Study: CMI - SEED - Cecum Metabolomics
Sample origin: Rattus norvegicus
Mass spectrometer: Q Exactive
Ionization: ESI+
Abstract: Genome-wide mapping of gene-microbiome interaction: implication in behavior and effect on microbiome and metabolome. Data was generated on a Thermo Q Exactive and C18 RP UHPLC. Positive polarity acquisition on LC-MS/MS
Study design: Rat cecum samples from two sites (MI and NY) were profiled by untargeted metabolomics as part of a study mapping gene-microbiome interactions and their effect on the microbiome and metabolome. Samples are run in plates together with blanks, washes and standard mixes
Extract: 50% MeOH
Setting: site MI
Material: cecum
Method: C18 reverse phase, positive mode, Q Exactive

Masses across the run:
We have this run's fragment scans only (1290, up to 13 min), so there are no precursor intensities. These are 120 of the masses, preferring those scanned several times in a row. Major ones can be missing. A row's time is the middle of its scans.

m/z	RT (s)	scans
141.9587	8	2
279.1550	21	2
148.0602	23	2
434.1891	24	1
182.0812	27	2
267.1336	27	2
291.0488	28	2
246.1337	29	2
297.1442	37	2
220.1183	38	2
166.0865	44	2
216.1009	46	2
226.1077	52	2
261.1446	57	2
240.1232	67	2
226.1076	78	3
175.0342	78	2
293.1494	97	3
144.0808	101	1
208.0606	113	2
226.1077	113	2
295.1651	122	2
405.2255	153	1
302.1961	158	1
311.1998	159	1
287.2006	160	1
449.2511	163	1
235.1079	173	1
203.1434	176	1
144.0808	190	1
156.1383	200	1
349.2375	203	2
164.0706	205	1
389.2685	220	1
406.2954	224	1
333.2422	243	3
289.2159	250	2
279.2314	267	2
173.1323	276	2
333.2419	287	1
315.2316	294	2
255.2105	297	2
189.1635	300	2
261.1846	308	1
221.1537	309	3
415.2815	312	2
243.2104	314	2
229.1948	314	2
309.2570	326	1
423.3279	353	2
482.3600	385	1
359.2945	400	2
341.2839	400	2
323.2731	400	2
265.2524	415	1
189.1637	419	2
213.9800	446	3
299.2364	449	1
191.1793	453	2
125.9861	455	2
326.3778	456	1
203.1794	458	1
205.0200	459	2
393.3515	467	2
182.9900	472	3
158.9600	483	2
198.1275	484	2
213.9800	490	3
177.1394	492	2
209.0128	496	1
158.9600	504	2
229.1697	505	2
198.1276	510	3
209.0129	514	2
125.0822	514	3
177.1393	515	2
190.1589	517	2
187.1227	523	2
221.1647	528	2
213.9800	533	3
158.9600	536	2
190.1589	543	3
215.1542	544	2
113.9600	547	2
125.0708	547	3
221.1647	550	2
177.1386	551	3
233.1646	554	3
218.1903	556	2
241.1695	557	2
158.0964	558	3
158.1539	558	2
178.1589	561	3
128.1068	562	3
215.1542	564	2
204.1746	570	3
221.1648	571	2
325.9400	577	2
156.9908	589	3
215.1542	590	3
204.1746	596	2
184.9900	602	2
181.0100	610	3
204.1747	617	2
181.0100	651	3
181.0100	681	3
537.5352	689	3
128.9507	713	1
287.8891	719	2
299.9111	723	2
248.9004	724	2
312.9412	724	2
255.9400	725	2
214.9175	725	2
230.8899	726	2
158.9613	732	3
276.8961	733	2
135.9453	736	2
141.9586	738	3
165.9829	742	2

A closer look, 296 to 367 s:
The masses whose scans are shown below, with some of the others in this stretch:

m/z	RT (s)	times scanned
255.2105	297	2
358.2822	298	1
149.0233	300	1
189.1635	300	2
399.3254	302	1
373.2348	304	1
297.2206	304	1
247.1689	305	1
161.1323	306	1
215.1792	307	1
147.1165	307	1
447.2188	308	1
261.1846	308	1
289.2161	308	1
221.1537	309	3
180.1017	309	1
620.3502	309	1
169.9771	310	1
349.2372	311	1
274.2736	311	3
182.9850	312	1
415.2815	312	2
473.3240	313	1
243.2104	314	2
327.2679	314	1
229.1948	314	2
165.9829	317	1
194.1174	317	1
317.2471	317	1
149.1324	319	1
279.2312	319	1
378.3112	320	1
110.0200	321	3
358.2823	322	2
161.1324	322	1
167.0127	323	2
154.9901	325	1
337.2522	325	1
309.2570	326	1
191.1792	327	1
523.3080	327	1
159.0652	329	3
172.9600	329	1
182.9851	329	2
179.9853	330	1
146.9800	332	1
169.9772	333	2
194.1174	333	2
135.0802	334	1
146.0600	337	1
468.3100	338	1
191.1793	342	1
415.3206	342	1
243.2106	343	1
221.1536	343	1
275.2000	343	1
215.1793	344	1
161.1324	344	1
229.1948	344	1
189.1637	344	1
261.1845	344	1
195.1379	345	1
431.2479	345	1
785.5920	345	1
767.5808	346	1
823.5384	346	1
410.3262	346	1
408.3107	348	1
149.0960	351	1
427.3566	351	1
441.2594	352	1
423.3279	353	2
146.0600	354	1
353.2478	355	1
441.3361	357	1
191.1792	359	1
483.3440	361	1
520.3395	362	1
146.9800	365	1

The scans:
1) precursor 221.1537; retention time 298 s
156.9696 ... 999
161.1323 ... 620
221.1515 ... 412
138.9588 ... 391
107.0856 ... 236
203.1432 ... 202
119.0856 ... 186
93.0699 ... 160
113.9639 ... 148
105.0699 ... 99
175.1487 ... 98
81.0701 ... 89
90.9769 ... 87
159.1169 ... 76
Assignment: Ion C14H21O2+, likely [M+H]+ of C14H20O2; structure open.

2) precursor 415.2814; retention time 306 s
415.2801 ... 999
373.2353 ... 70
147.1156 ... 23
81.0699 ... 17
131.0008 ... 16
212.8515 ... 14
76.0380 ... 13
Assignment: Tentative composition C24H40NaO4+.
Peak formulas, by exact mass:
- m/z 81.0699 C6H9+
- m/z 373.2353 C21H34NaO4+ loss of C3H6
- m/z 415.2801 C24H40NaO4+ precursor
Candidates for C24H40O4 [M+Na]+, with the chance of each:
- CC(C)OC(=O)C1(C)CCCC2(C)C1CCC13CC(C)(CCC21)C(O)C3CO 0.09
- Deoxycholic acid, CC(CCC(=O)O)C1CCC2C3CCC4CC(O)CCC4(C)C3CC(O)C12C 0.04
- ChenoDeoxyCholic acid, CC(CCC(=O)O)C1CCC2C3C(O)CC4CC(O)CCC4(C)C3CCC12C 0.03
- none of these 0.84

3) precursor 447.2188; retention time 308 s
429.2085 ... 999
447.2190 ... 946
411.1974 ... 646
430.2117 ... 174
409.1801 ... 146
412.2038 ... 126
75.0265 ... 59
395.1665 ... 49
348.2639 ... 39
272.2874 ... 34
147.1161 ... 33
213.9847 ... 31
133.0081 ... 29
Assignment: Losses from the precursor: H2O to 429.2085, 2 H2O to 411.1974. No confident formula. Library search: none.

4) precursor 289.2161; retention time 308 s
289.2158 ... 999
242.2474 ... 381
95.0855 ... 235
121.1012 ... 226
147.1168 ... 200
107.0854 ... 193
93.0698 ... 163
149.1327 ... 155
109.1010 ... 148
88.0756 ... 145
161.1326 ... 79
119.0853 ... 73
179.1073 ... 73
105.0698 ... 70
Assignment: Composition C19H29O2+; not identified further.
Peak formulas, by exact mass:
- m/z 93.0698 C7H9+ loss of C12H20O2
- m/z 95.0855 C7H11+ loss of C12H18O2
- m/z 105.0698 C8H9+ loss of C11H20O2
- m/z 107.0854 C8H11+ loss of C11H18O2
- m/z 109.1010 C8H13+ loss of C11H16O2
- m/z 119.0853 C9H11+ loss of C10H18O2
- m/z 121.1012 C9H13+ loss of C10H16O2
- m/z 147.1168 C11H15+ loss of C8H14O2
- m/z 149.1327 C11H17+ loss of C8H12O2
- m/z 161.1326 C12H17+ loss of C7H12O2
- m/z 179.1073 C11H15O2+ loss of C8H14
- m/z 289.2158 C19H29O2+ precursor

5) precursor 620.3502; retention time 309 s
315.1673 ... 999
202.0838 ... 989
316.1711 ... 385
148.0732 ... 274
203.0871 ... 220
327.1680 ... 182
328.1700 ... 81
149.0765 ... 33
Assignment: Likely Stercobilinogen, CCC1C(=O)NC(Cc2[nH]c(Cc3[nH]c(CC4NC(=O)C(C)C4CC)c(C)c3CCC(=O)O)c(CCC(=O)O)c2C)C1C (C33H48N4O6, [M+Na]+). The selected precursor is its M+1 isotope peak.

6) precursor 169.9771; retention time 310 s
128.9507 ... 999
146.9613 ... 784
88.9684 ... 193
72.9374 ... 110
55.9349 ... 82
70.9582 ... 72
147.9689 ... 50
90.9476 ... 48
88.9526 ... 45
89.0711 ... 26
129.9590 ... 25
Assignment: Likely inorganic or metal-containing ion.

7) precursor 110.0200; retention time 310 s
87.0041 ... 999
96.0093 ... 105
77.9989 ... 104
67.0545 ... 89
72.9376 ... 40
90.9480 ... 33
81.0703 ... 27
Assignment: Likely inorganic or metal-containing ion. This scan alone may not settle the call.

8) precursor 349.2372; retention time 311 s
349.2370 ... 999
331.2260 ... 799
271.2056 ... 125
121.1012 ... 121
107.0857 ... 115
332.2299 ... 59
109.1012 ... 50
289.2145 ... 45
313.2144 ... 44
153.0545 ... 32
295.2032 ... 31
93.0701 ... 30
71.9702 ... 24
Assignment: Ion C21H33O4+, likely [M+H]+ of C21H32O4; structure open.
Peak formulas, by exact mass:
- m/z 107.0857 C8H11+
- m/z 109.1012 C8H13+
- m/z 121.1012 C9H13+
- m/z 153.0545 C8H9O3+ loss of C13H24O
- m/z 271.2056 C19H27O+ loss of C2H6O3
- m/z 331.2260 C21H31O3+ loss of H2O
- m/z 349.2370 C21H33O4+ precursor
Candidates for C21H32O4 [M+H]+, with the chance of each:
- Alfadolone, CC12CC(=O)C3C(CCC4CC(O)CCC43C)C1CCC2C(=O)CO 0.41
- CC(=O)C1(O)CCC2C3CCC4CC(O)CCC4(C)C3C(=O)CC21C 0.06
- none of these 0.53

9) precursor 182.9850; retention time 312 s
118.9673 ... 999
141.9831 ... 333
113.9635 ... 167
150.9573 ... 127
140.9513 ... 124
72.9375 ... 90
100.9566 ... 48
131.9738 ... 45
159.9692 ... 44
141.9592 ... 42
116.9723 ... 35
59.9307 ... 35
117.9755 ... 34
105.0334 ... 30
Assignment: Likely inorganic or metal-containing ion.

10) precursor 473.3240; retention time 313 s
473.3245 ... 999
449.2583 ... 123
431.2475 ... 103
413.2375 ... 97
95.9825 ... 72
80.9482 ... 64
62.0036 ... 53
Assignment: Tentative composition C29H45O5+. This scan alone may not settle the call.

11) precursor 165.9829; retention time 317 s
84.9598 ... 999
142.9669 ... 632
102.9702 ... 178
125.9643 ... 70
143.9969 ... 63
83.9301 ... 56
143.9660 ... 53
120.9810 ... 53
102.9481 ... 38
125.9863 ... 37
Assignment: Likely inorganic or metal-containing ion.

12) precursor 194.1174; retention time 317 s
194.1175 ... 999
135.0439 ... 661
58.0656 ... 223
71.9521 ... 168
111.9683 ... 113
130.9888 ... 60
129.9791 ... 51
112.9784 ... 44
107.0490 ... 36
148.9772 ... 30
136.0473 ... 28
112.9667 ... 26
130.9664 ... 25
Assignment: Ion C11H16NO2+, likely [M]+ of C11H16NO2; structure open.
Peak formulas, by exact mass:
- m/z 58.0656 C3H8N+ loss of C8H8O2
- m/z 107.0490 C7H7O+ loss of C4H9NO
- m/z 135.0439 C8H7O2+ loss of C3H9N
- m/z 194.1175 C11H16NO2+ precursor
Candidates for C11H16NO2 [M]+, with the chance of each:
- (4-carboxyphenyl)methyl-trimethylazanium, C[N+](C)(C)Cc1ccc(C(=O)O)cc1 0.48
- (3-carboxyphenyl)methyl-trimethylazanium, C[N+](C)(C)Cc1cccc(C(=O)O)c1 0.03
- none of these 0.49

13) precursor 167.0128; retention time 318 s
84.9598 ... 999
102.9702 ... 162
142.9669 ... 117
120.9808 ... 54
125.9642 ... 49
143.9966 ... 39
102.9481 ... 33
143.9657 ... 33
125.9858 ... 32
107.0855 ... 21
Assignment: Likely inorganic or metal-containing ion.

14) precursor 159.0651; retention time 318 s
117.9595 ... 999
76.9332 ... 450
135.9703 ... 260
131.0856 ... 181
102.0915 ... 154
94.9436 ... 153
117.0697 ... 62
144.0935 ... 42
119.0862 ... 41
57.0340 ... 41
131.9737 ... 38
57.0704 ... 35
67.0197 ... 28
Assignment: Likely inorganic or metal-containing ion. This scan alone may not settle the call.

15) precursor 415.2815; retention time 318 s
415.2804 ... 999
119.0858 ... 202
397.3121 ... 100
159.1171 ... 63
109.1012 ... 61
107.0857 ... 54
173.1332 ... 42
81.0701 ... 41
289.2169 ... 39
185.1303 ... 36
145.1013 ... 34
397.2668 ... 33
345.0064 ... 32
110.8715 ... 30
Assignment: Composition C24H40NaO4+; not identified further.
Peak formulas, by exact mass:
- m/z 81.0701 C6H9+
- m/z 107.0857 C8H11+
- m/z 109.1012 C8H13+
- m/z 119.0858 C9H11+
- m/z 145.1013 C11H13+
- m/z 159.1171 C12H15+
- m/z 173.1332 C13H17+
- m/z 289.2169 C19H29O2+ loss of C5H11NaO2
- m/z 415.2804 C24H40NaO4+ precursor

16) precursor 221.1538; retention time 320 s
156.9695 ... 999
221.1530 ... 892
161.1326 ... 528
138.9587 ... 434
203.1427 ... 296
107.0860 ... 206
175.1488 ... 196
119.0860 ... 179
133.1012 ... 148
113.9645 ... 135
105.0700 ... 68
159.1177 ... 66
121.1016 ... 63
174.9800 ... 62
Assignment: Ion C14H21O2+, likely [M+H]+ of C14H20O2; structure open.

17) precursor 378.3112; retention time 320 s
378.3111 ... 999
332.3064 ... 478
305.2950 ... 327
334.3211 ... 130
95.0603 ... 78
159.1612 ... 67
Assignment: Ion C22H40N3O2+, likely [M+H]+ of C22H39N3O2; structure open. Class: Carboxylic acids and derivatives.
Peak formulas, by exact mass:
- m/z 95.0603 C5H7N2+
- m/z 305.2950 C20H37N2+ loss of C2H3NO2
- m/z 332.3064 C21H38N3+ loss of CH2O2
- m/z 334.3211 C21H40N3+ loss of CO2
- m/z 378.3111 C22H40N3O2+ precursor
Candidates for C22H39N3O2 [M+H]+, with the chance of each:
- CCCCCCC=CCCCCCCCCNC(Cc1cnc[nH]1)C(=O)O (in silico) 0.18
- none of these 0.82

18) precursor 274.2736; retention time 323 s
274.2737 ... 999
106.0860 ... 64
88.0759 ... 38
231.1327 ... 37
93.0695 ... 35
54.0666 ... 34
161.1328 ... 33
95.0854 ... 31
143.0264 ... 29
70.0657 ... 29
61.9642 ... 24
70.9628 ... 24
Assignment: Composition C16H36NO2+; not identified further. Class: Fatty Acyls.
Peak formulas, by exact mass:
- m/z 70.0657 C4H8N+
- m/z 88.0759 C4H10NO+ loss of C12H26O
- m/z 93.0695 C7H9+
- m/z 95.0854 C7H11+
- m/z 106.0860 C4H12NO2+ loss of C12H24
- m/z 274.2737 C16H36NO2+ precursor

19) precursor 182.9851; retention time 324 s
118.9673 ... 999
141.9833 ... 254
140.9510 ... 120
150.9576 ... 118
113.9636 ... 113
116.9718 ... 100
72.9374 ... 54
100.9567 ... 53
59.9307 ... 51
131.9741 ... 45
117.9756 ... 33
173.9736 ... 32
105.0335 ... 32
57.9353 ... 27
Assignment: Likely inorganic or metal-containing ion.

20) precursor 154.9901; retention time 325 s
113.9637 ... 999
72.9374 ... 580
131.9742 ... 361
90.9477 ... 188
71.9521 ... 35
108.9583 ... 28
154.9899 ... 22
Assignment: Likely inorganic or metal-containing ion.

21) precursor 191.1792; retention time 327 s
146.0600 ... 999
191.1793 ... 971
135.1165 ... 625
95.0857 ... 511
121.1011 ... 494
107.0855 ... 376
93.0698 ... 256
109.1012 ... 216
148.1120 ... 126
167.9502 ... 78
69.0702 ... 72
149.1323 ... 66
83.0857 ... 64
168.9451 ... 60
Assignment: Composition C14H23+; not identified further.
Peak formulas, by exact mass:
- m/z 69.0702 C5H9+ loss of C9H14
- m/z 83.0857 C6H11+ loss of C8H12
- m/z 93.0698 C7H9+ loss of C7H14
- m/z 95.0857 C7H11+ loss of C7H12
- m/z 107.0855 C8H11+ loss of C6H12
- m/z 109.1012 C8H13+ loss of C6H10
- m/z 121.1011 C9H13+ loss of C5H10
- m/z 135.1165 C10H15+ loss of C4H8
- m/z 149.1323 C11H17+ loss of C3H6
- m/z 191.1793 C14H23+ precursor

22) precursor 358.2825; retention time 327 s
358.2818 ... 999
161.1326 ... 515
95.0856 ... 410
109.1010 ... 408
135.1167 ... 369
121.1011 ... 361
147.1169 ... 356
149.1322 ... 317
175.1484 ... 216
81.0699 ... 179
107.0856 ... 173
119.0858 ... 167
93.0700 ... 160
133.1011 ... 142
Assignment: Fragments with one fitting formula: 161.1326 C12H17+, 149.1322 C11H17+, 147.1169 C11H15+, 135.1167 C10H15+, 133.1011 C10H13+, 121.1011 C9H13+, 119.0858 C9H11+, 109.1010 C8H13+, 107.0856 C8H11+, 95.0856 C7H11+, 93.0700 C7H9+, 81.0699 C6H9+. No confident formula. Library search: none.

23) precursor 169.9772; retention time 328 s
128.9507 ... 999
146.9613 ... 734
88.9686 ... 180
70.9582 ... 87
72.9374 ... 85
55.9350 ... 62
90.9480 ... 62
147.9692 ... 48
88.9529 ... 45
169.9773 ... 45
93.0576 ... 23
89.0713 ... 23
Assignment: Likely inorganic or metal-containing ion.

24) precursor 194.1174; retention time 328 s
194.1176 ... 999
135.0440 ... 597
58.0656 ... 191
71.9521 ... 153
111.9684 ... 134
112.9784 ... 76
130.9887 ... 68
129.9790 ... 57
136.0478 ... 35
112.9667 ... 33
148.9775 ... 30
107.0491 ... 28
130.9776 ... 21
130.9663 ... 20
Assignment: Ion C11H16NO2+, likely [M]+ of C11H16NO2; structure open.
Peak formulas, by exact mass:
- m/z 58.0656 C3H8N+ loss of C8H8O2
- m/z 107.0491 C7H7O+ loss of C4H9NO
- m/z 135.0440 C8H7O2+ loss of C3H9N
- m/z 194.1176 C11H16NO2+ precursor
Candidates for C11H16NO2 [M]+, with the chance of each:
- (4-carboxyphenyl)methyl-trimethylazanium, C[N+](C)(C)Cc1ccc(C(=O)O)cc1 0.48
- (3-carboxyphenyl)methyl-trimethylazanium, C[N+](C)(C)Cc1cccc(C(=O)O)c1 0.03
- none of these 0.49

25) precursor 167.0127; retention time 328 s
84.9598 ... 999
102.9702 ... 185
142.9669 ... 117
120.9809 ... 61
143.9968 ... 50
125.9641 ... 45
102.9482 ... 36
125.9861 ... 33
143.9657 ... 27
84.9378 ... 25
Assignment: Likely inorganic or metal-containing ion.

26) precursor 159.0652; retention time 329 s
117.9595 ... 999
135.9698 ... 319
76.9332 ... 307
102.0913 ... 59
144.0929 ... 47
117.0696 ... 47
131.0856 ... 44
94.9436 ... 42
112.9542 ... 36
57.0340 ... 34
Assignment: Likely inorganic or metal-containing ion.

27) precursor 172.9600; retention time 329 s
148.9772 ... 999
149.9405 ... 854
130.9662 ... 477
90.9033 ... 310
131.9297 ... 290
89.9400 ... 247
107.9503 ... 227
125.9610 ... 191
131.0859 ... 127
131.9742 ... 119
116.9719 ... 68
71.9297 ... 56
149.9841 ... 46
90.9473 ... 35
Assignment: Likely inorganic or metal-containing ion.

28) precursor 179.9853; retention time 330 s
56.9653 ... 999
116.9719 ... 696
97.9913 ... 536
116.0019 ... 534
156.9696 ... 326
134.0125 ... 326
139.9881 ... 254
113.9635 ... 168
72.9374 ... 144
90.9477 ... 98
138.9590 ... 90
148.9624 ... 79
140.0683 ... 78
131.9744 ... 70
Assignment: Likely inorganic or metal-containing ion.

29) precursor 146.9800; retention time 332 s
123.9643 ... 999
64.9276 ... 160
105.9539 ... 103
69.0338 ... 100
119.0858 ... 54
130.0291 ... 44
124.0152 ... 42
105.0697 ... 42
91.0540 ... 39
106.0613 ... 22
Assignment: Likely inorganic or metal-containing ion.

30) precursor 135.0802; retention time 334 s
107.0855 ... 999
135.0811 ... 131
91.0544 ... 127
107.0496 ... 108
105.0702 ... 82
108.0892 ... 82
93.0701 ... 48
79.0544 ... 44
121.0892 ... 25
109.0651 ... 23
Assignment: Composition C9H11O+; not identified further. Class: Benzene and substituted derivatives.
Peak formulas, by exact mass:
- m/z 79.0544 C6H7+ loss of C3H4O
- m/z 91.0544 C7H7+ loss of C2H4O
- m/z 93.0701 C7H9+ loss of C2H2O
- m/z 105.0702 C8H9+ loss of CH2O
- m/z 107.0496 C7H7O+ loss of C2H4
- m/z 107.0855 C8H11+ loss of CO
- m/z 135.0811 C9H11O+ precursor

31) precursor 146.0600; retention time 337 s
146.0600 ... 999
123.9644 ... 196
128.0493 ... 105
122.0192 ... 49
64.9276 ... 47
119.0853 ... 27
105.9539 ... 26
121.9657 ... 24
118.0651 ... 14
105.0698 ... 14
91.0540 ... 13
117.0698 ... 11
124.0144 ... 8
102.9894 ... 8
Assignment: Composition C9H8NO+; not identified further.

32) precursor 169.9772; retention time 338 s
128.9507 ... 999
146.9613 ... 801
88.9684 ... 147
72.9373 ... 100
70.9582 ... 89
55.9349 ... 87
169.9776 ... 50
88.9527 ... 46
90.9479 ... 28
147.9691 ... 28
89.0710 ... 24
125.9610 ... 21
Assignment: Likely inorganic or metal-containing ion.

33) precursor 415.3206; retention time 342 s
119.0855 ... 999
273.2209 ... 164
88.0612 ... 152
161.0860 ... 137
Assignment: Tentative composition C27H43O3+.
Peak formulas, by exact mass:
- m/z 119.0855 C9H11+
- m/z 273.2209 C19H29O+ loss of C8H14O2
Candidates for C27H42O3 [M+H]+, with the chance of each:
- C=C1CCC2(OC1)OC1CC3C4CCC5CC(O)CCC5(C)C4CCC3(C)C1C2C 0.11
- Variecoacetal A, C=C(C)C1CCC2(C)CCC3(C)CC4C(C)CC5(OC)OC(OC)C(=CCC3C12)C45 0.06
- none of these 0.83

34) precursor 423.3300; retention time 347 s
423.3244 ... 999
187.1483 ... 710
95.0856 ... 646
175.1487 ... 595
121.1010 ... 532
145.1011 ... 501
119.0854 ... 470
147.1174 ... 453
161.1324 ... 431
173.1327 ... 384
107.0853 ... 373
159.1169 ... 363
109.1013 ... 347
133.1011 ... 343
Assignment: Fragments with one fitting formula: 173.1327 C13H17+, 161.1324 C12H17+, 159.1169 C12H15+, 147.1174 C11H15+, 145.1011 C11H13+, 133.1011 C10H13+, 121.1010 C9H13+, 119.0854 C9H11+, 109.1013 C8H13+, 107.0853 C8H11+, 95.0856 C7H11+. Ranked ion formulas (unconfirmed): C22H47O7+, score 0.38. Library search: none.

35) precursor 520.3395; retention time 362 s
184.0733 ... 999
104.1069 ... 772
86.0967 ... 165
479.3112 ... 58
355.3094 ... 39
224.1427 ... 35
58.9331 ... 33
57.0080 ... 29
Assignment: lysophosphatidylcholine; LPC 18:2; C26H50NO7P; [M+H]+. The chain is known only by its carbons and double bonds.
Peak formulas, by exact mass:
- m/z 86.0967 C5H12N+
- m/z 104.1069 C5H14NO+
- m/z 184.0733 C5H15NO4P+

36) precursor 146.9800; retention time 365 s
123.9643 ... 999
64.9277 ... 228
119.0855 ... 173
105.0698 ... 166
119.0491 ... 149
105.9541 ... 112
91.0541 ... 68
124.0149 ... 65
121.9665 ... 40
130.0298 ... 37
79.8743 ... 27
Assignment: Likely inorganic or metal-containing ion. This scan alone may not settle the call.

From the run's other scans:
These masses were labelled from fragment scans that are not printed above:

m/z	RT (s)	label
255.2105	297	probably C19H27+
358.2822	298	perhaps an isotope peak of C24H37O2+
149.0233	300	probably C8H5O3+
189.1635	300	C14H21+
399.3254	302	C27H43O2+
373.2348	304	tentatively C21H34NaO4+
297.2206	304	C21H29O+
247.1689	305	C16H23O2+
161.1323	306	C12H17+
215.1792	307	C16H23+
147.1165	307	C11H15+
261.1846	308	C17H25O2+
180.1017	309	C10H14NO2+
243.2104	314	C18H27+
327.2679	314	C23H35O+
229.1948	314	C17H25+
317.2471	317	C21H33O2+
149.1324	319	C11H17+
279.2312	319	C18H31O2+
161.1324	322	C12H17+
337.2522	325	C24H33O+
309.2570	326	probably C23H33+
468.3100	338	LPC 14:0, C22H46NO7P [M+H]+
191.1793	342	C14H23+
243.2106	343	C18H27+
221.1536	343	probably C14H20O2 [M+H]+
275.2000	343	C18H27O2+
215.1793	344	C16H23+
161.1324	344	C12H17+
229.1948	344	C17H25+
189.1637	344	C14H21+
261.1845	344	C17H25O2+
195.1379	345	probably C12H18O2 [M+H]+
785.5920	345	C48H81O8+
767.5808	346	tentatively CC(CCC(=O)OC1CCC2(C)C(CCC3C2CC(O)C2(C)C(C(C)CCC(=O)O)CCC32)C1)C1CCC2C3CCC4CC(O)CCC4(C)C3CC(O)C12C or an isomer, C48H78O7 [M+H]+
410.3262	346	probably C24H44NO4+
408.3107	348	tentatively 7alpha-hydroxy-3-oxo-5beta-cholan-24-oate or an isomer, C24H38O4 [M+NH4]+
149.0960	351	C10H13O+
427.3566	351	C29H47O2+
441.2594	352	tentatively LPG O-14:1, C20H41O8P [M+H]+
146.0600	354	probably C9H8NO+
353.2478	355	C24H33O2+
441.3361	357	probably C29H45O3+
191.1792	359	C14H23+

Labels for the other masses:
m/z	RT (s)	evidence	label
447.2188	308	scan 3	unlabelled
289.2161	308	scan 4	C19H29O2+
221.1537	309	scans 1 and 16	probably C14H20O2 [M+H]+
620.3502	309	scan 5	perhaps an isotope peak of C33H48N4NaO6+
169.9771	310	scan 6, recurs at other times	probably an inorganic or metal-containing ion (perhaps background, or a peak's tail)
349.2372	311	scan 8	probably C21H32O4 [M+H]+
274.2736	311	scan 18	C16H36NO2+
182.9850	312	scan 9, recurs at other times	probably an inorganic or metal-containing ion (perhaps background, or a peak's tail)
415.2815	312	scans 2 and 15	tentatively C24H40NaO4+
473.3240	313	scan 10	tentatively C29H45O5+
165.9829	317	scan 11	probably an inorganic or metal-containing ion
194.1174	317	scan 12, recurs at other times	probably C11H16NO2 [M]+ (perhaps background, or a peak's tail)
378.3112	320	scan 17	probably C22H39N3O2 [M+H]+
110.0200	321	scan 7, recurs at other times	probably an inorganic or metal-containing ion (perhaps background, or a peak's tail)
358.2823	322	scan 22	unlabelled
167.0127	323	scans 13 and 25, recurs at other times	probably an inorganic or metal-containing ion (perhaps background, or a peak's tail)
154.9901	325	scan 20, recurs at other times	probably an inorganic or metal-containing ion (perhaps background, or a peak's tail)
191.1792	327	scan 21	C14H23+
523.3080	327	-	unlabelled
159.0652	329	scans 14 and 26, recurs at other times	probably an inorganic or metal-containing ion (perhaps background, or a peak's tail)
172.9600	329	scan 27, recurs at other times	probably an inorganic or metal-containing ion (perhaps background, or a peak's tail)
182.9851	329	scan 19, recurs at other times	probably an inorganic or metal-containing ion (perhaps background, or a peak's tail)
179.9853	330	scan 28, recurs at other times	probably an inorganic or metal-containing ion (perhaps background, or a peak's tail)
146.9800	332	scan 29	probably an inorganic or metal-containing ion
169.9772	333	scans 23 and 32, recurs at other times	probably an inorganic or metal-containing ion (perhaps background, or a peak's tail)
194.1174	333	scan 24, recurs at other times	probably C11H16NO2 [M]+ (perhaps background, or a peak's tail)
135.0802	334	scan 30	C9H11O+
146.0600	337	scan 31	probably C9H8NO+
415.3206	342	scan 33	tentatively C27H43O3+
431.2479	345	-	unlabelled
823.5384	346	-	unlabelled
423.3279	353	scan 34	unlabelled
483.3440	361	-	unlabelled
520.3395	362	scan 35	LPC 18:2, C26H50NO7P [M+H]+
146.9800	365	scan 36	probably an inorganic or metal-containing ion